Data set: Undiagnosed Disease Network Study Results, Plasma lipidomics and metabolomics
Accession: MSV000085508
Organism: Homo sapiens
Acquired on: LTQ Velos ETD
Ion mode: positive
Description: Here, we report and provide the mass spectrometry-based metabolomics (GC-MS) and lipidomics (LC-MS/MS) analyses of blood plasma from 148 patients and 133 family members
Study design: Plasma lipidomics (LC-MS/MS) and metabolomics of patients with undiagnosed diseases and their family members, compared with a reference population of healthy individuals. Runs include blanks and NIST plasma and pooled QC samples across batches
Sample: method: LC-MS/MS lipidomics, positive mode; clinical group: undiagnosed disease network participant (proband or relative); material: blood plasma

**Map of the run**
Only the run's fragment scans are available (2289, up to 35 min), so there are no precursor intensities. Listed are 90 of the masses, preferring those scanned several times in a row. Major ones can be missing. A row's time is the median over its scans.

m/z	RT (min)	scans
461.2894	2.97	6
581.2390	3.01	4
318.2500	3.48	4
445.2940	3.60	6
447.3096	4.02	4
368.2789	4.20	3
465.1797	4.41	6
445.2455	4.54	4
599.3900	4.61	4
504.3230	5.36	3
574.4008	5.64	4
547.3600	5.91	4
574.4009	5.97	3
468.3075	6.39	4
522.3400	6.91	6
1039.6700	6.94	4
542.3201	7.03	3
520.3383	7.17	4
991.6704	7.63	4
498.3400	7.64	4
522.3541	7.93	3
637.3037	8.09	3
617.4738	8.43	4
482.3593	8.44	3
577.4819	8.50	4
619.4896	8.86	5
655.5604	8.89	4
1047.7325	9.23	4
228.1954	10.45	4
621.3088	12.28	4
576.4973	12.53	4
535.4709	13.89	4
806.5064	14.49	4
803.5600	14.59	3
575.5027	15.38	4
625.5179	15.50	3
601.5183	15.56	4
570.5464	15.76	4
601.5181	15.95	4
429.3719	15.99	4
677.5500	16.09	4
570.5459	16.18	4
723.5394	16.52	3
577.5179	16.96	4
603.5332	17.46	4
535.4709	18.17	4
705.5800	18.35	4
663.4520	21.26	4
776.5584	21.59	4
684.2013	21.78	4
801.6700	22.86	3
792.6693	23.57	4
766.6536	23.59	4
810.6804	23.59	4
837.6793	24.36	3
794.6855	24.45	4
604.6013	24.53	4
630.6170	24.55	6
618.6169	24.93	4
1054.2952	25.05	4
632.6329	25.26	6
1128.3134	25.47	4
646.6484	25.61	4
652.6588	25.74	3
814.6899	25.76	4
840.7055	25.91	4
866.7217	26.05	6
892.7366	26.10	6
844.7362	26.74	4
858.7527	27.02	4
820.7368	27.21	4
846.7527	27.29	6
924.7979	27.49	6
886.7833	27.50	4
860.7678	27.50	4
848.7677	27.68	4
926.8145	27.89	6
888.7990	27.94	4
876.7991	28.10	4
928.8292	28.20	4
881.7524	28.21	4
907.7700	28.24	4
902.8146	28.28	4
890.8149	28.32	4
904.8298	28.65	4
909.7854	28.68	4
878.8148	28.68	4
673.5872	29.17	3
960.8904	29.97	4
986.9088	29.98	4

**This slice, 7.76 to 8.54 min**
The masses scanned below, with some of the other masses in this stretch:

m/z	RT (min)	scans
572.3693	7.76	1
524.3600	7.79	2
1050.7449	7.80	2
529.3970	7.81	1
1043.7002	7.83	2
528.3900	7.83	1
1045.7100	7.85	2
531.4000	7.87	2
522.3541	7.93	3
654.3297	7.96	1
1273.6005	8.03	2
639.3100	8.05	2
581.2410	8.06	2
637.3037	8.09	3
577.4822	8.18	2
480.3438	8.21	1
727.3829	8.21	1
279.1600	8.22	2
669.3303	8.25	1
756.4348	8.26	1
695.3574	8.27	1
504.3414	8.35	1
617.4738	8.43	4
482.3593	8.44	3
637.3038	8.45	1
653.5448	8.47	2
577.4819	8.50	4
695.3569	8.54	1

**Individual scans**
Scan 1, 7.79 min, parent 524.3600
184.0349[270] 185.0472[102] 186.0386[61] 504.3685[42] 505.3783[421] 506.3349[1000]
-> Ion formula probably C26H53NO7P+. The selected precursor is its M+2 isotope peak. Confidence 0.78.

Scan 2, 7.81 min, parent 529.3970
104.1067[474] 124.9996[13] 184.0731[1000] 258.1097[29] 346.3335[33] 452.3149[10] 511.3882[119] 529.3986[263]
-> Mass differences fit H2O to 511.3882. Formula candidates: C32H53N2O4+ 0.53. Under C32H53N2O4+: fragments: 511.3882 C32H51N2O3+, 104.1067 C5H14NO+.

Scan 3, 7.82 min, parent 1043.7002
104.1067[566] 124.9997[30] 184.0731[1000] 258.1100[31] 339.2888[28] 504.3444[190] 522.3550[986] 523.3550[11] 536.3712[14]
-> Ion formula C52H105N2O14P2+; adduct and structure open. Confidence 0.99. Likely class: Glycerophospholipids.
Peaks: 504.3444 = C26H51NO6P+; 184.0731 = C5H15NO4P+; 104.1067 = C5H14NO+

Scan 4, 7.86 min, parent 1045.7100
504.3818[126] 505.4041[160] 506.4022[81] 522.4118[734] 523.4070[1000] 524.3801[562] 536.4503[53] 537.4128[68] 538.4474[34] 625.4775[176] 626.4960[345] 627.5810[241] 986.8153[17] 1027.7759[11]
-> Ion formula probably C52H105N2O14P2+. The selected precursor is its M+2 isotope peak.

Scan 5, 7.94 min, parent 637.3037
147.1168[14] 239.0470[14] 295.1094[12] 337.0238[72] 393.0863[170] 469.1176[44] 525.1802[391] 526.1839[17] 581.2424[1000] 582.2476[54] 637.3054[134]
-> Ion formula probably C33H51O8P2+. This ion alone may not settle the call. Confidence 0.68.
Peaks: 637.3054 = precursor; 581.2424 = C29H43O8P2+ (loss of C4H8); 525.1802 = C25H35O8P2+; 469.1176 = C21H27O8P2+; 393.0863 = C15H23O8P2+; 337.0238 = C11H15O8P2+

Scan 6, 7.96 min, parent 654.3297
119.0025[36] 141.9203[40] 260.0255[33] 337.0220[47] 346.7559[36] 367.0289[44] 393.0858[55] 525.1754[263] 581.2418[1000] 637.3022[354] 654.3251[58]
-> Ion formula probably C33H54NO8P2+. Confidence 0.58.
Candidates for C33H50O8P2 [M+NH4]+, with the chance of each: CC(C)(C)c1ccc(OP2(=O)OCC3(CO2)COP(=O)(Oc2ccc(C(C)(C)C)cc2C(C)(C)C)OC3)c(C(C)(C)C)c1 (0.33); none of these (0.67)
Peaks: 654.3251 = precursor; 581.2418 = C29H43O8P2+ (loss of C4H11N); 393.0858 = C15H23O8P2+

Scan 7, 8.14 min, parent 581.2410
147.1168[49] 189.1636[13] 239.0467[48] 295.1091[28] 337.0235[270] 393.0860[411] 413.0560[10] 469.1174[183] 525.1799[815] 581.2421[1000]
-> Mass differences fit C4H8 to 525.1799. Small ions: 147.1168 C11H15+. Formula candidates: C29H43O8P2+ 0.23.

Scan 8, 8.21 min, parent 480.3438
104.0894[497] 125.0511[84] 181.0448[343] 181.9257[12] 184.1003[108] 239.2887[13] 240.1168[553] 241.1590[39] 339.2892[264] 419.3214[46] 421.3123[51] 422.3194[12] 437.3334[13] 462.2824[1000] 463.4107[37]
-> Ion formula probably C24H51NO6P+. This scan alone may not settle the call.

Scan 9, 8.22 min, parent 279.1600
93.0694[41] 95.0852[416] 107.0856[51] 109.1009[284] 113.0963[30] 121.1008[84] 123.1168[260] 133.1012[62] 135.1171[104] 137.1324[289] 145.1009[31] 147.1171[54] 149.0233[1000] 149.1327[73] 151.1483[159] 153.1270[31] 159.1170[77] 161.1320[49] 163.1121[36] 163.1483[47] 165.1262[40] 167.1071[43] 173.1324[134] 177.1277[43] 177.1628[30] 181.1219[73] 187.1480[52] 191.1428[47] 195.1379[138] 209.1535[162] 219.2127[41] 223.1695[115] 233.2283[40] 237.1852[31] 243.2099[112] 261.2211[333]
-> Likely formula C16H22O4 ([M+H]+, ion C16H23O4+). Confidence 0.97. Likely class: Benzene and substituted derivatives.
Peaks: 223.1695 = C14H23O2+ (loss of C2O2); 209.1535 = C13H21O2+ (loss of C3H2O2); 195.1379 = C12H19O2+ (loss of C4H4O2); 191.1428 = C13H19O+ (loss of C3H4O3); 187.1480 = C14H19+ (loss of C2H4O4); 181.1219 = C11H17O2+ (loss of C5H6O2); 177.1277 = C12H17O+; 173.1324 = C13H17+; 167.1071 = C10H15O2+; 163.1483 = C12H19+; 161.1320 = C12H17+; 159.1170 = C12H15+; 151.1483 = C11H19+; 149.1327 = C11H17+; 149.0233 = C8H5O3+; 147.1171 = C11H15+; 137.1324 = C10H17+; 135.1171 = C10H15+; 133.1012 = C10H13+; 123.1168 = C9H15+; 121.1008 = C9H13+; 109.1009 = C8H13+; 107.0856 = C8H11+; 95.0852 = C7H11+; 93.0694 = C7H9+

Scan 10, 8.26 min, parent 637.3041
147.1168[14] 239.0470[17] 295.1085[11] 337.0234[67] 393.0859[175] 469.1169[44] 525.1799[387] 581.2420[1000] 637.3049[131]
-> Ion formula probably C33H51O8P2+. This ion alone may not settle the call. Confidence 0.68.
Peaks: 637.3049 = precursor; 581.2420 = C29H43O8P2+ (loss of C4H8); 525.1799 = C25H35O8P2+; 469.1169 = C21H27O8P2+; 393.0859 = C15H23O8P2+; 337.0234 = C11H15O8P2+

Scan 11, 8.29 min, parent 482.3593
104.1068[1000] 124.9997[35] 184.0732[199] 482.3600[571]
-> Probably LPC O-16:0, C24H52NO6P, as [M+H]+. Confidence 0.84.
Peaks: 482.3600 = precursor; 184.0732 = C5H15NO4P+; 104.1068 = C5H14NO+

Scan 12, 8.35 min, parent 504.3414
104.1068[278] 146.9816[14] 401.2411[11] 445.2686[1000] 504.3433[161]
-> A weak lead: LPC O-16:0, C24H52NO6P, [M+Na]+. Confidence 0.63.
Peaks: 504.3433 = precursor; 445.2686 = C21H43NaO6P+ (loss of C3H9N); 104.1068 = C5H14NO+

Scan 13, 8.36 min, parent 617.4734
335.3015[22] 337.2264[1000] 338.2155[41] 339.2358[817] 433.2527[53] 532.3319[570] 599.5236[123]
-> Ion formula probably C36H66NaO6+. This ion alone may not settle the call.

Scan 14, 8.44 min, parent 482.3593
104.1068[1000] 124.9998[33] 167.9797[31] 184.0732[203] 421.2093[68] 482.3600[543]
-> A weak lead: LPC O-16:0, C24H52NO6P, [M+H]+. This scan alone may not settle the call. Confidence 0.63.
Peaks: 482.3600 = precursor; 184.0732 = C5H15NO4P+; 104.1068 = C5H14NO+

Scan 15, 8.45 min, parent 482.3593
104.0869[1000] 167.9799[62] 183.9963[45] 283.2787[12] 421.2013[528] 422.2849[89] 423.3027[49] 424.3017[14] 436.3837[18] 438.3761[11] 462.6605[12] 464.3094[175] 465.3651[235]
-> Ion formula probably C24H53NO6P+. This scan alone may not settle the call. Some main peaks are unassigned, so the spectrum may be mixed.

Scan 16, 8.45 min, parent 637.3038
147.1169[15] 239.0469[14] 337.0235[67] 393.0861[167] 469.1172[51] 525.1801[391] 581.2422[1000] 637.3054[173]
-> [M+H]+ of C33H50O8P2; best candidate, uncertain: CC(C)(C)c1ccc(OP2(=O)OCC3(CO2)COP(=O)(Oc2ccc(C(C)(C)C)cc2C(C)(C)C)OC3)c(C(C)(C)C)c1. This scan alone may not settle the call. Confidence 0.60.
Candidates for C33H50O8P2 [M+H]+, with the chance of each: CC(C)(C)c1ccc(OP2(=O)OCC3(CO2)COP(=O)(Oc2ccc(C(C)(C)C)cc2C(C)(C)C)OC3)c(C(C)(C)C)c1 (0.60); none of these (0.40)
Peaks: 637.3054 = precursor; 581.2422 = C29H43O8P2+ (loss of C4H8); 525.1801 = C25H35O8P2+; 469.1172 = C21H27O8P2+; 393.0861 = C15H23O8P2+; 337.0235 = C11H15O8P2+

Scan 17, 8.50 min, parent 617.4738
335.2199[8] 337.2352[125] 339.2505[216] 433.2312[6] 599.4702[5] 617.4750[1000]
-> Ion formula probably C36H66NaO6+. Confidence 0.68.
Peaks: 617.4750 = precursor; 339.2505 = C18H36NaO4+; 337.2352 = C18H34NaO4+

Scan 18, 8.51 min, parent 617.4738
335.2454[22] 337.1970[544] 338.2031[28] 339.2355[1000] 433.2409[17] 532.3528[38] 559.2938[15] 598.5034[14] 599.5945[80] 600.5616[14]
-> Ion formula probably C36H66NaO6+. This scan alone may not settle the call.

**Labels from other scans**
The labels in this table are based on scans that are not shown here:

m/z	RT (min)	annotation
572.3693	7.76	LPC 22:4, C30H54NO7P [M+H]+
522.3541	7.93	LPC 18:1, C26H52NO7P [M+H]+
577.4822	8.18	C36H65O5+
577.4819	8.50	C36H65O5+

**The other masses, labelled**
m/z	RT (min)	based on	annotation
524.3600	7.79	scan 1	perhaps an isotope peak of C26H53NO7P+
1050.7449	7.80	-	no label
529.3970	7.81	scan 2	no label
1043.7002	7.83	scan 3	C52H105N2O14P2+
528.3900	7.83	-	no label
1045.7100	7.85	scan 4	perhaps an isotope peak of C52H105N2O14P2+
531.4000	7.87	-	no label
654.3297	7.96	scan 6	tentatively C33H54NO8P2+
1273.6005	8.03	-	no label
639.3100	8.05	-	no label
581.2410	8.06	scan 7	no label
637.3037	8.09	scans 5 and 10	tentatively C33H51O8P2+
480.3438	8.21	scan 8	tentatively C24H51NO6P+
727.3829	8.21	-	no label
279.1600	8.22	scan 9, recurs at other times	probably C16H22O4 [M+H]+ (perhaps background, or a peak's tail)
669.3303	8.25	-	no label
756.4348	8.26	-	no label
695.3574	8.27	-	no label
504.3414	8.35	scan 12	tentatively LPC O-16:0, C24H52NO6P [M+Na]+
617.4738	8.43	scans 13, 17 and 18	tentatively C36H66NaO6+
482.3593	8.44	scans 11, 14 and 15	likely LPC O-16:0, C24H52NO6P [M+H]+
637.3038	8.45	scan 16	tentatively CC(C)(C)c1ccc(OP2(=O)OCC3(CO2)COP(=O)(Oc2ccc(C(C)(C)C)cc2C(C)(C)C)OC3)c(C(C)(C)C)c1, C33H50O8P2 [M+H]+, usually a lab contaminant
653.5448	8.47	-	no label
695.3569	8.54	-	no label